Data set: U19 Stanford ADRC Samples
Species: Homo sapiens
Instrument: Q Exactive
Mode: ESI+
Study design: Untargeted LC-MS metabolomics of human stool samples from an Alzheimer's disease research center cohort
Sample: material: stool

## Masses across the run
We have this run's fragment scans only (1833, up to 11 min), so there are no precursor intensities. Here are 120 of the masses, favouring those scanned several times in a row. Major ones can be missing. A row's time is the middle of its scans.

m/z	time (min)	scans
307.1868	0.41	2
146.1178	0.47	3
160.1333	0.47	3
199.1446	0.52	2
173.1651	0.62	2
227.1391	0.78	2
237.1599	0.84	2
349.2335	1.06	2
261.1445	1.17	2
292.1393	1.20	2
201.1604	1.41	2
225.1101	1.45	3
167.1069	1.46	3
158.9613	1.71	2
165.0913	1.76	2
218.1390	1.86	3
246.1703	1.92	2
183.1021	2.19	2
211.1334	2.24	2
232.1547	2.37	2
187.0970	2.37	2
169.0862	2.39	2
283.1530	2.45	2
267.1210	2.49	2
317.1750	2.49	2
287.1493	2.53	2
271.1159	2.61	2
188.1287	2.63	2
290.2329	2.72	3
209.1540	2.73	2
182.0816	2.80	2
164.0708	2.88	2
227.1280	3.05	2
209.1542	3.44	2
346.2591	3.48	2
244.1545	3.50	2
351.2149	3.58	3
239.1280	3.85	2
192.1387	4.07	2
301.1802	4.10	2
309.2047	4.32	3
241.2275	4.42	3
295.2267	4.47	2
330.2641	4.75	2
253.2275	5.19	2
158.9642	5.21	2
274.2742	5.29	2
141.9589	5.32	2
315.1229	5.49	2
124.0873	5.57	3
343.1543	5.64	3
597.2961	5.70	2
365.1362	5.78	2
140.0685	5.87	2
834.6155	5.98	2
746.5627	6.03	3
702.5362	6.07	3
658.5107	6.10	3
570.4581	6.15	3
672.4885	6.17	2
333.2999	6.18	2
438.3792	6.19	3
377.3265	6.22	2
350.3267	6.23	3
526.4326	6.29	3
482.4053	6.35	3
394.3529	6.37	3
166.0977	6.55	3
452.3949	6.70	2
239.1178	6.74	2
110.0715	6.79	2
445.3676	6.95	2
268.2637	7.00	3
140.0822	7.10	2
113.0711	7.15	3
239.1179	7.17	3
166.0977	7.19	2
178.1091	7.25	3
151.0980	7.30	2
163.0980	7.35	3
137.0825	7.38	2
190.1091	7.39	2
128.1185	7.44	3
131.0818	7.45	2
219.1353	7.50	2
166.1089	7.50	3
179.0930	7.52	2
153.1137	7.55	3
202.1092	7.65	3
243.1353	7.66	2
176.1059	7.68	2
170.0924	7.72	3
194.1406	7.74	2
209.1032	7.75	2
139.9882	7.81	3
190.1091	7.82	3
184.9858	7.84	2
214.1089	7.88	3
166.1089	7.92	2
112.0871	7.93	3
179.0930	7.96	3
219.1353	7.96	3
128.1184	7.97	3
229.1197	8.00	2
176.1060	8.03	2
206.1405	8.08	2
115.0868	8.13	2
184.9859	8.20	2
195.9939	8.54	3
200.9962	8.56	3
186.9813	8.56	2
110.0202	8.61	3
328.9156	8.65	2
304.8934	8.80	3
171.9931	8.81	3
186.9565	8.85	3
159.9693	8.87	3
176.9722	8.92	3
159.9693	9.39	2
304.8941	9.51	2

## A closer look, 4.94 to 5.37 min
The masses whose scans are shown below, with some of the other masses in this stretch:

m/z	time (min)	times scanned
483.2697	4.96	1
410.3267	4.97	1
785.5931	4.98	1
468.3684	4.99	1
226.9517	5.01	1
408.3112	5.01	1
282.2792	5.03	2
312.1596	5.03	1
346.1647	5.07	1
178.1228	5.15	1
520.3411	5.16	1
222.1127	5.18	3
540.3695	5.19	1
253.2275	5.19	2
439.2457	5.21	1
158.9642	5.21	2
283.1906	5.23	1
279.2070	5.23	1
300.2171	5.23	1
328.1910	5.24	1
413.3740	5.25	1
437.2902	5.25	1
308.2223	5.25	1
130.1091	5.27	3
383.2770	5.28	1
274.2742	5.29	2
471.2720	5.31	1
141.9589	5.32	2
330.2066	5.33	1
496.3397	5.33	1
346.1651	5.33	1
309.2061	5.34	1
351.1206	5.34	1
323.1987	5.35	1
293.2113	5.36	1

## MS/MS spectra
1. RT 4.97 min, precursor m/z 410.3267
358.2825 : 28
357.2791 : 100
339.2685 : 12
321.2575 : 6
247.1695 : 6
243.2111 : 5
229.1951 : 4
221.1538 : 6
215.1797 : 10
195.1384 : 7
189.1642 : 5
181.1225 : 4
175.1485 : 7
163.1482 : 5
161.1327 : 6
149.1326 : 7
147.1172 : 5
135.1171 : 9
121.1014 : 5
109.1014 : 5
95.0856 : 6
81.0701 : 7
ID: Level 2: Deoxycholic acid | C24H40O4 | [M+NH4]+ | CC(CCC(=O)O)C1CCC2C3CCC4CC(O)CCC4(C)C3CC(O)C12C Could also be ChenoDeoxyCholic acid (CC(CCC(=O)O)C1CCC2C3C(O)CC4CC(O)CCC4(C)C3CCC12C).
Peak formulas, by exact mass: 357.2791: C24H37O2+ (loss of 2 H2O + NH3); 339.2685: C24H35O+; 321.2575: C24H33+; 221.1538: C14H21O2+; 215.1797: C16H23+; 195.1384: C12H19O2+; 189.1642: C14H21+; 181.1225: C11H17O2+; 175.1485: C13H19+; 163.1482: C12H19+; 161.1327: C12H17+; 149.1326: C11H17+; 147.1172: C11H15+; 135.1171: C10H15+; 121.1014: C9H13+; 109.1014: C8H13+; 95.0856: C7H11+; 81.0701: C6H9+

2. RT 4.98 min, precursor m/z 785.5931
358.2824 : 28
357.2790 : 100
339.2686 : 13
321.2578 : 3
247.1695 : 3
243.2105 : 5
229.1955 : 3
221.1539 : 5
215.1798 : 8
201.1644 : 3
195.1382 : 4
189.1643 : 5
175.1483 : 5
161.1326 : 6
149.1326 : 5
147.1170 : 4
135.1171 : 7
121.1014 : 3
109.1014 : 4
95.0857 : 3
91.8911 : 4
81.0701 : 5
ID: Elutes with scan 1, and together they fit one molecule, C24H40O4, as [M+NH4]+ there and [2M+H]+ here. So this ion is probably C48H81O8+.
Peak formulas, by exact mass: 357.2790: C24H37O2+; 339.2686: C24H35O+; 243.2105: C18H27+; 221.1539: C14H21O2+; 215.1798: C16H23+; 189.1643: C14H21+; 175.1483: C13H19+; 161.1326: C12H17+; 149.1326: C11H17+; 147.1170: C11H15+; 135.1171: C10H15+; 81.0701: C6H9+

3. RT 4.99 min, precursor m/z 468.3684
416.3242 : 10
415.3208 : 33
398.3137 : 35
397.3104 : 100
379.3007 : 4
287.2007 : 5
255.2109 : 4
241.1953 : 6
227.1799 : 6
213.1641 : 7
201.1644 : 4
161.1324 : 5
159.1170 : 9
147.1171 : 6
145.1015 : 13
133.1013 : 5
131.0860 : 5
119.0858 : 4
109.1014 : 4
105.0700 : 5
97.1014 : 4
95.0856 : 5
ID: Neutral formula C27H46O5 ([M+NH4]+); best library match trihydroxycholestanoic acid, SMILES OC1CC2CC(O)CCC2(C)C2CC(O)C3(C)C(C(C)CCCC(C)C(=O)O)CCC3C12.
Peak formulas, by exact mass: 415.3208: C27H43O3+ (loss of 2 H2O + NH3); 397.3104: C27H41O2+; 379.3007: C27H39O+; 255.2109: C19H27+; 241.1953: C18H25+; 227.1799: C17H23+; 213.1641: C16H21+; 201.1644: C15H21+; 161.1324: C12H17+; 159.1170: C12H15+; 147.1171: C11H15+; 145.1015: C11H13+; 133.1013: C10H13+; 131.0860: C10H11+; 119.0858: C9H11+; 109.1014: C8H13+; 105.0700: C8H9+; 97.1014: C7H13+; 95.0856: C7H11+

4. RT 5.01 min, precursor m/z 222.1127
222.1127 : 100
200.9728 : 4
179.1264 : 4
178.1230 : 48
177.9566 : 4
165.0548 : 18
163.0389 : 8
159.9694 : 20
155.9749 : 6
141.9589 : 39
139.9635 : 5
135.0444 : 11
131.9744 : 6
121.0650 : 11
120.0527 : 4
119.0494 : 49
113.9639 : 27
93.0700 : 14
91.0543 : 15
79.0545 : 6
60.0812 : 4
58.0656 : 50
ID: Ion formula C12H16NO3+; adduct and structure open. (p = 1.00).
Peak formulas, by exact mass: 222.1127: precursor; 178.1230: C11H16NO+ (loss of CO2); 165.0548: C9H9O3+ (loss of C3H7N); 163.0389: C9H7O3+ (loss of C3H9N); 135.0444: C8H7O2+ (loss of C4H9NO); 121.0650: C8H9O+; 119.0494: C8H7O+; 93.0700: C7H9+; 91.0543: C7H7+; 79.0545: C6H7+; 60.0812: C3H10N+; 58.0656: C3H8N+

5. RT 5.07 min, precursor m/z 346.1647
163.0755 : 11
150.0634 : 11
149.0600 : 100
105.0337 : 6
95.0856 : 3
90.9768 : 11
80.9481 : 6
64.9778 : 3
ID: Likely formula C19H20O5 ([M+NH4]+, ion C19H24NO5+). (p = 0.97).
Peak formulas, by exact mass: 163.0755: C10H11O2+; 149.0600: C9H9O2+; 105.0337: C7H5O+
Chance of each structure for C19H20O5 [M+NH4]+: 3-(2-benzoyloxyethoxy)propyl benzoate, O=C(OCCCOCCOC(=O)c1ccccc1)c1ccccc1 (0.29); 2-(2-benzoyloxypropoxy)ethyl benzoate, CC(COCCOC(=O)c1ccccc1)OC(=O)c1ccccc1 (0.20); 2-(1-benzoyloxypropan-2-yloxy)ethyl benzoate, CC(COC(=O)c1ccccc1)OCCOC(=O)c1ccccc1 (0.06); none of these (0.45)

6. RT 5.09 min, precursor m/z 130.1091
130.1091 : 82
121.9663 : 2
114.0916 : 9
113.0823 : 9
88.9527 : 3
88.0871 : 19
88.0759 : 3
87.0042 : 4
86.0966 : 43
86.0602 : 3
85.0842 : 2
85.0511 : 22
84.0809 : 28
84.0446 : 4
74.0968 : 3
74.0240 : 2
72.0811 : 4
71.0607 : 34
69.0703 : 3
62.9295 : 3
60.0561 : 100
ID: Likely formula C4H11N5 ([M+H]+, ion C4H12N5+). (p = 0.98). Likely class: Organonitrogen compounds.
Peak formulas, by exact mass: 130.1091: precursor; 113.0823: C4H9N4+ (loss of NH3); 88.0871: C3H10N3+ (loss of CH2N2); 71.0607: C3H7N2+ (loss of CH5N3)

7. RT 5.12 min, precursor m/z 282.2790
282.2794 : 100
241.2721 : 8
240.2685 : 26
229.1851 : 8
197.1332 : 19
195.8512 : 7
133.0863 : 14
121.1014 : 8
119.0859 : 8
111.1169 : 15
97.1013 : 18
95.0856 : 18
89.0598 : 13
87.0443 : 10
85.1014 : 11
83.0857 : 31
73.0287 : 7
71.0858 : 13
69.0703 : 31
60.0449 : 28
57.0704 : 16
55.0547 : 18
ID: Ion formula C18H36NO+; adduct and structure open. (p = 1.00).
Peak formulas, by exact mass: 282.2794: precursor; 240.2685: C16H34N+ (loss of C2H2O); 121.1014: C9H13+; 119.0859: C9H11+; 111.1169: C8H15+; 97.1013: C7H13+; 95.0856: C7H11+; 85.1014: C6H13+; 83.0857: C6H11+; 71.0858: C5H11+; 69.0703: C5H9+; 60.0449: C2H6NO+; 57.0704: C4H9+; 55.0547: C4H7+
Chance of each structure: N-[(E)-hexadec-2-enyl]acetamide, CCCCCCCCCCCCCC=CCNC(C)=O as [M+H]+ (0.25); N-[(2S,3R)-3-hydroxyhexadecan-2-yl]acetamide, CCCCCCCCCCCCCC(O)C(C)NC(C)=O as [M+H-H2O]+ (0.08); none of these (0.67)

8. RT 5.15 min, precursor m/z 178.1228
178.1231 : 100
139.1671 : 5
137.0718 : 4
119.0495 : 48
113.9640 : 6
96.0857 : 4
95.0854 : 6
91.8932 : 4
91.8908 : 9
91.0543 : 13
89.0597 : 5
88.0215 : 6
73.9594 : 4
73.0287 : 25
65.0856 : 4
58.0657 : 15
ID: Ion formula C11H16NO+; adduct and structure open. (p = 1.00).
Peak formulas, by exact mass: 178.1231: precursor; 119.0495: C8H7O+ (loss of C3H9N); 95.0854: C7H11+ (loss of C4H5NO); 91.0543: C7H7+ (loss of C4H9NO); 58.0657: C3H8N+
Chance of each structure for C11H16NO [M]+: trimethyl(phenacyl)azanium, C[N+](C)(C)CC(=O)c1ccccc1 (0.26); (2-formylphenyl)methyl-trimethylazanium, C[N+](C)(C)Cc1ccccc1C=O (0.20); (3-formylphenyl)methyl-trimethylazanium, C[N+](C)(C)Cc1cccc(C=O)c1 (0.13); [(E)-2-(4-hydroxyphenyl)ethenyl]-trimethylazanium, C[N+](C)(C)C=Cc1ccc(O)cc1 (0.12); (4-formylphenyl)methyl-trimethylazanium, C[N+](C)(C)Cc1ccc(C=O)cc1 (0.05); none of these (0.24)

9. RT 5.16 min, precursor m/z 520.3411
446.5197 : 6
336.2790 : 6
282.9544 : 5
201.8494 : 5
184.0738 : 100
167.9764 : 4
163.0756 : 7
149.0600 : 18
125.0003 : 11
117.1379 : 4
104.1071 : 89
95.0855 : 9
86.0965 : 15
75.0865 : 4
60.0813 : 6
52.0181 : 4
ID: Fragments are those of a lysophosphatidylcholine. Mass fits LPC 18:2, C26H50NO7P, as [M+H]+. The chain is known only by its carbons and double bonds.
Peak formulas, by exact mass: 184.0738: C5H15NO4P+; 163.0756: C10H11O2+; 149.0600: C9H9O2+; 125.0003: C2H6O4P+; 104.1071: C5H14NO+; 95.0855: C7H11+; 86.0965: C5H12N+; 60.0813: C3H10N+

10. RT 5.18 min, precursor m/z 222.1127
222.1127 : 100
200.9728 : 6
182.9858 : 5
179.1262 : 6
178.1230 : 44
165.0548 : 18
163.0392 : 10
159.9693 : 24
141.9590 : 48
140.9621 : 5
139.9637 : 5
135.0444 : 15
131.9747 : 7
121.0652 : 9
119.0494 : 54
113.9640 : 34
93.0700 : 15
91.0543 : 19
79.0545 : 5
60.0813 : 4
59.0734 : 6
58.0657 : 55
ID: Ion formula C12H16NO3+; adduct and structure open. (p = 1.00).
Peak formulas, by exact mass: 222.1127: precursor; 178.1230: C11H16NO+ (loss of CO2); 165.0548: C9H9O3+ (loss of C3H7N); 163.0392: C9H7O3+ (loss of C3H9N); 135.0444: C8H7O2+ (loss of C4H9NO); 121.0652: C8H9O+; 119.0494: C8H7O+; 93.0700: C7H9+; 91.0543: C7H7+; 79.0545: C6H7+; 60.0813: C3H10N+; 58.0657: C3H8N+

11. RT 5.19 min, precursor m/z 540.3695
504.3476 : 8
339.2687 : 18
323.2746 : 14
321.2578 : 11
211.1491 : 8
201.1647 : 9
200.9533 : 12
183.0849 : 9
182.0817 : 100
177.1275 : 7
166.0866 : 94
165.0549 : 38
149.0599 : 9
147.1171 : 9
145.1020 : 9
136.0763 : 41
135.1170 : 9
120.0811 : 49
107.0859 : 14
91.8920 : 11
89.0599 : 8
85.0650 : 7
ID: [M+H]+ of C33H49NO5; a weak lead is tyrosinolithocholic acid, CC(CCC(=O)NC(Cc1ccc(O)cc1)C(=O)O)C1CCC2C3CCC4CC(O)CCC4(C)C3CCC12C or something close to it. (p = 0.52).
Peak formulas, by exact mass: 504.3476: C33H46NO3+ (loss of 2 H2O); 339.2687: C24H35O+; 323.2746: C24H35+; 321.2578: C24H33+; 211.1491: C16H19+; 201.1647: C15H21+; 182.0817: C9H12NO3+; 177.1275: C12H17O+; 166.0866: C9H12NO2+; 165.0549: C9H9O3+; 149.0599: C9H9O2+; 147.1171: C11H15+; 145.1020: C11H13+; 136.0763: C8H10NO+; 135.1170: C10H15+; 120.0811: C8H10N+; 107.0859: C8H11+; 85.0650: C5H9O+
Chance of each structure for C33H49NO5 [M+H]+: tyrosinolithocholic acid, CC(CCC(=O)NC(Cc1ccc(O)cc1)C(=O)O)C1CCC2C3CCC4CC(O)CCC4(C)C3CCC12C (0.32); CC(CCC(=O)NC(Cc1ccc(O)cc1)C(=O)O)C1CCC2C3C(O)CC4CCCCC4(C)C3CCC12C (in silico) (0.04); none of these (0.64)

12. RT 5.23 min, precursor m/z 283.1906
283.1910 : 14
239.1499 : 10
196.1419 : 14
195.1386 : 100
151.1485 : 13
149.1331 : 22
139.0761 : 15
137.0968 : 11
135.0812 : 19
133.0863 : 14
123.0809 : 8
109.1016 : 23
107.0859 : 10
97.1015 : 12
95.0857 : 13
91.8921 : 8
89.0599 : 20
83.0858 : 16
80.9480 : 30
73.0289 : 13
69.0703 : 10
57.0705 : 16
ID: Likely formula C16H26O4 ([M+H]+, ion C16H27O4+). (p = 0.73).
Peak formulas, by exact mass: 283.1910: precursor; 195.1386: C12H19O2+ (loss of C4H8O2); 151.1485: C11H19+; 149.1331: C11H17+; 139.0761: C8H11O2+; 137.0968: C9H13O+; 135.0812: C9H11O+; 123.0809: C8H11O+; 109.1016: C8H13+; 107.0859: C8H11+; 97.1015: C7H13+; 95.0857: C7H11+; 83.0858: C6H11+; 73.0289: C3H5O2+; 69.0703: C5H9+; 57.0705: C4H9+

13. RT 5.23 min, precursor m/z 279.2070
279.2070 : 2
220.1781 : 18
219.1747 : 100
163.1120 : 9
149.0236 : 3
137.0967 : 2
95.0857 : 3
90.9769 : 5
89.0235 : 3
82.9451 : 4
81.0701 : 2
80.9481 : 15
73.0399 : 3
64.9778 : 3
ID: Likely formula C16H26N2O2 ([M+H]+, ion C16H27N2O2+). (p = 0.99).
Peak formulas, by exact mass: 279.2070: precursor; 219.1747: C15H23O+ (loss of CH4N2O); 163.1120: C11H15O+

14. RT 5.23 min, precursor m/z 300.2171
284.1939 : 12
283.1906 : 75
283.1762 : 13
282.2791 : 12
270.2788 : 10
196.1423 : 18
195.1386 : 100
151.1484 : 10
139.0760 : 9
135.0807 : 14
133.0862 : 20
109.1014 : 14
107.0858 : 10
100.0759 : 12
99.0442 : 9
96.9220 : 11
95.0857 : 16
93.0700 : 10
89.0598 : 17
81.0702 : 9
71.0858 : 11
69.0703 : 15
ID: Appears at about the same time as scan 12, and together they fit one molecule, C16H26O4, as [M+H]+ there and [M+NH4]+ here. So this ion is probably C16H30NO4+.
Peak formulas, by exact mass: 283.1906: C16H27O4+ (loss of NH3); 195.1386: C12H19O2+; 151.1484: C11H19+; 139.0760: C8H11O2+; 135.0807: C9H11O+; 109.1014: C8H13+; 107.0858: C8H11+; 99.0442: C5H7O2+; 95.0857: C7H11+; 93.0700: C7H9+; 81.0702: C6H9+; 71.0858: C5H11+; 69.0703: C5H9+

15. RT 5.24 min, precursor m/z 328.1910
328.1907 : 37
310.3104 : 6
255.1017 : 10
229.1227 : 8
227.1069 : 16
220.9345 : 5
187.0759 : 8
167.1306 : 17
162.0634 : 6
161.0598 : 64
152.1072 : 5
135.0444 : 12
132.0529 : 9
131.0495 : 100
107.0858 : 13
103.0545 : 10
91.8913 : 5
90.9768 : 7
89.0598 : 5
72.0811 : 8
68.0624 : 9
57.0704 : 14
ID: Ion formula C20H26NO3+; adduct and structure open. (p = 1.00). Likely class: Benzodioxoles.
Peak formulas, by exact mass: 328.1907: precursor; 255.1017: C16H15O3+ (loss of C4H11N); 229.1227: C15H17O2+ (loss of C5H9NO); 227.1069: C15H15O2+; 187.0759: C12H11O2+; 161.0598: C10H9O2+; 152.1072: C9H14NO+; 135.0444: C8H7O2+; 131.0495: C9H7O+; 107.0858: C8H11+; 103.0545: C8H7+; 72.0811: C4H10N+; 57.0704: C4H9+

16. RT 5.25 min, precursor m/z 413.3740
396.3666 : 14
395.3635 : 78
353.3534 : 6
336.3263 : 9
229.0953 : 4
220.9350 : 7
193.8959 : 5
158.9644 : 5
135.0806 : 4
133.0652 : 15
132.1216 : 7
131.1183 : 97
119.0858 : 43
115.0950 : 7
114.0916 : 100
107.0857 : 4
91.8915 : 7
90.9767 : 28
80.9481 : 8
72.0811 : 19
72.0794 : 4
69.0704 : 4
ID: Likely formula C24H48N2O3 ([M+H]+, ion C24H49N2O3+). (p = 0.97).
Peak formulas, by exact mass: 395.3635: C24H47N2O2+ (loss of H2O); 353.3534: C22H45N2O+ (loss of C2H4O2); 336.3263: C22H42NO+ (loss of C2H7NO2); 133.0652: C9H9O+; 131.1183: C6H15N2O+; 119.0858: C9H11+; 114.0916: C6H12NO+; 107.0857: C8H11+; 72.0811: C4H10N+; 69.0704: C5H9+
Chance of each structure for C24H48N2O3 [M+H]+: CCCCCCC(O)CCCCCCCCCCC(=O)NCCCCNC(C)=O (in silico) (0.17); none of these (0.83)

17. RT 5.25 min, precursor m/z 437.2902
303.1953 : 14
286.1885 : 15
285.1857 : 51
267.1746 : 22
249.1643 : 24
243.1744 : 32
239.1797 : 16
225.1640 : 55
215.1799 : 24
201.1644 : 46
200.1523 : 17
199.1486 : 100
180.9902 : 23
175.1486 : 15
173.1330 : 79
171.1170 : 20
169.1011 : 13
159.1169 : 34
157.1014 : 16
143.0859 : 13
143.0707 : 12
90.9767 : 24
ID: C25H40O6, [M+H]+: Simvastatin acid or an isomer (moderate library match). CCC(C)(C)C(=O)OC1CC(C)C=C2C=CC(C)C(CCC(O)CC(O)CC(=O)O)C21.
Peak formulas, by exact mass: 303.1953: C19H27O3+; 243.1744: C17H23O+; 239.1797: C18H23+; 225.1640: C17H21+; 215.1799: C16H23+; 201.1644: C15H21+; 199.1486: C15H19+; 175.1486: C13H19+; 173.1330: C13H17+; 171.1170: C13H15+; 169.1011: C13H13+; 159.1169: C12H15+; 157.1014: C12H13+; 143.0859: C11H11+; 143.0707: C7H11O3+

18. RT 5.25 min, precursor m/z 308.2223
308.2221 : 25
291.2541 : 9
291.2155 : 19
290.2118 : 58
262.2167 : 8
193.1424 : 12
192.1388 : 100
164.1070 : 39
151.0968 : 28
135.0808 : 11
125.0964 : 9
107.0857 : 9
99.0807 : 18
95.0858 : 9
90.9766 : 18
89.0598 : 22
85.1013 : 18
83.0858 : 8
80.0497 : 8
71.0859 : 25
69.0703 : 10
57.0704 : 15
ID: Ion formula C18H30NO3+; adduct and structure open. (p = 0.99).
Peak formulas, by exact mass: 308.2221: precursor; 290.2118: C18H28NO2+ (loss of H2O); 262.2167: C17H28NO+ (loss of CH2O2); 192.1388: C12H18NO+; 164.1070: C10H14NO+; 135.0808: C9H11O+; 125.0964: C8H13O+; 107.0857: C8H11+; 99.0807: C6H11O+; 95.0858: C7H11+; 85.1013: C6H13+; 83.0858: C6H11+; 80.0497: C5H6N+; 71.0859: C5H11+; 69.0703: C5H9+; 57.0704: C4H9+

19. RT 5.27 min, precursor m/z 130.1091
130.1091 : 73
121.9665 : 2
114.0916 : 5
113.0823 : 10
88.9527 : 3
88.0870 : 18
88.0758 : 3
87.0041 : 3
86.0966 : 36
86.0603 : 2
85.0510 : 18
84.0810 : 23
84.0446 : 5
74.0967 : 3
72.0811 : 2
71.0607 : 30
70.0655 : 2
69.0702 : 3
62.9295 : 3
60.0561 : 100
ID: Likely formula C4H11N5 ([M+H]+, ion C4H12N5+). (p = 0.98). Likely class: Organonitrogen compounds.
Peak formulas, by exact mass: 130.1091: precursor; 113.0823: C4H9N4+ (loss of NH3); 88.0870: C3H10N3+ (loss of CH2N2); 71.0607: C3H7N2+ (loss of CH5N3)

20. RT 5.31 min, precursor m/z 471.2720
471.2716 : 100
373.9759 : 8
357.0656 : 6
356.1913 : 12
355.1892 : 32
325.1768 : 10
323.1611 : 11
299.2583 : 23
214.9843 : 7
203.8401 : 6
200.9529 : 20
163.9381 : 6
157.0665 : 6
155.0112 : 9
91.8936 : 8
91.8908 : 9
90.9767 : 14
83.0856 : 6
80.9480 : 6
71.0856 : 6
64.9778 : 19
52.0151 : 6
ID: Best ion formula, uncertain: C26H40NaO6+.

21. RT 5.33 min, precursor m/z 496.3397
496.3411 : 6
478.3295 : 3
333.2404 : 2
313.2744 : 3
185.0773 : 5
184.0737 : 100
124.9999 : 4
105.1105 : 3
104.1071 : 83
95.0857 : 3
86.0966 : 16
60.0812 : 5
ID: Level 3: LPC 16:0 | C24H50NO7P | [M+H]+.
Peak formulas, by exact mass: 496.3411: precursor; 184.0737: C5H15NO4P+; 124.9999: C2H6O4P+; 104.1071: C5H14NO+; 86.0966: C5H12N+; 60.0812: C3H10N+

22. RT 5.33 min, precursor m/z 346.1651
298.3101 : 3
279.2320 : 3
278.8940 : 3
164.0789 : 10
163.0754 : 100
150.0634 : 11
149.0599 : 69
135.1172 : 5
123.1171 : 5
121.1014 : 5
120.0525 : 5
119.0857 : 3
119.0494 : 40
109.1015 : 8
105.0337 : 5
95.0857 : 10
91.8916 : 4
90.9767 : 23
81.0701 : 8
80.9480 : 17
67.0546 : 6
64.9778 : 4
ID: Likely formula C19H20O5 ([M+NH4]+, ion C19H24NO5+). (p = 0.95).
Peak formulas, by exact mass: 163.0754: C10H11O2+; 149.0599: C9H9O2+; 135.1172: C10H15+; 123.1171: C9H15+; 121.1014: C9H13+; 119.0494: C8H7O+; 109.1015: C8H13+; 105.0337: C7H5O+; 95.0857: C7H11+; 81.0701: C6H9+; 67.0546: C5H7+
Chance of each structure for C19H20O5 [M+NH4]+: 2-(2-benzoyloxyethoxy)ethyl 4-methylbenzoate, Cc1ccc(C(=O)OCCOCCOC(=O)c2ccccc2)cc1 (0.39); Cc1cccc(C(=O)OCCOCCOC(=O)c2ccccc2)c1 (in silico) (0.04); none of these (0.57)

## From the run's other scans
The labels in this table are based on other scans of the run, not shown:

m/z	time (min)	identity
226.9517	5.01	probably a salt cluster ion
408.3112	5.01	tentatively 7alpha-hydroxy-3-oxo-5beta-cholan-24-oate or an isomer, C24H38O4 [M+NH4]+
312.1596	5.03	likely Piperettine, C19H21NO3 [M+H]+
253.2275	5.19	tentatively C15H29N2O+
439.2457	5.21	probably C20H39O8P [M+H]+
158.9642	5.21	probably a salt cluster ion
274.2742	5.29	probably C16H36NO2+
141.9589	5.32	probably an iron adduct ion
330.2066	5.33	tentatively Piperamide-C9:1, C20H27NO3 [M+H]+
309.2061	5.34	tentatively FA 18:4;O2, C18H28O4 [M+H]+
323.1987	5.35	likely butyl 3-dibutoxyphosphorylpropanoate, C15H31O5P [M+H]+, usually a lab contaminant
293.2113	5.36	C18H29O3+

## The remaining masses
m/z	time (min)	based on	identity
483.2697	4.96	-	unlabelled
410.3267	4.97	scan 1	putatively Deoxycholic acid or an isomer, C24H40O4 [M+NH4]+
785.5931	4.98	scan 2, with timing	probably [2M+H]+ of the molecule that gives 410.3267 (putatively Deoxycholic acid or an isomer)
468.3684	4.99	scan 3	putatively trihydroxycholestanoic acid, C27H46O5 [M+NH4]+
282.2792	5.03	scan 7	C18H36NO+
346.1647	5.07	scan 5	probably C19H20O5 [M+NH4]+
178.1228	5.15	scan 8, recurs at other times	C11H16NO+ (perhaps background, or a peak's tail)
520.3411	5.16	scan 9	LPC 18:2, C26H50NO7P [M+H]+
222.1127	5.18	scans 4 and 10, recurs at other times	C12H16NO3+ (perhaps background, or a peak's tail)
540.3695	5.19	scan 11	tentatively tyrosinolithocholic acid or an isomer, C33H49NO5 [M+H]+
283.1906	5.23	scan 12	probably C16H26O4 [M+H]+
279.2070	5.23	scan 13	probably C16H26N2O2 [M+H]+
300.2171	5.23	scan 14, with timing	probably [M+NH4]+ of the molecule that gives 283.1906 (C16H26O4)
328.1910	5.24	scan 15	C20H26NO3+
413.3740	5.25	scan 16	probably C24H48N2O3 [M+H]+
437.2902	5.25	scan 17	tentatively Simvastatin acid or an isomer, C25H40O6 [M+H]+
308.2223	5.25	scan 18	C18H30NO3+
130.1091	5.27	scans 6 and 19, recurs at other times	probably C4H11N5 [M+H]+ (perhaps background, or a peak's tail)
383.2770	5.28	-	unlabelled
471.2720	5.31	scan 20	tentatively C26H40NaO6+
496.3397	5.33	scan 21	LPC 16:0, C24H50NO7P [M+H]+
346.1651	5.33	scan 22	probably C19H20O5 [M+NH4]+
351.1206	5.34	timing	probably [M+Na]+ of the molecule that gives 346.1651 (C19H20O5)

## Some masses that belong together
- At 4.97 min, 2 masses probably come from one molecule, putatively Deoxycholic acid or an isomer (C24H40O4): 410.3267 [M+NH4]+ and 785.5931 [2M+H]+.
- At 5.23 min, 2 masses probably come from one molecule, C16H26O4: 283.1906 [M+H]+ and 300.2171 [M+NH4]+.
- At 5.33 min, 2 masses probably come from one molecule, C19H20O5: 346.1651 [M+NH4]+ and 351.1206 [M+Na]+.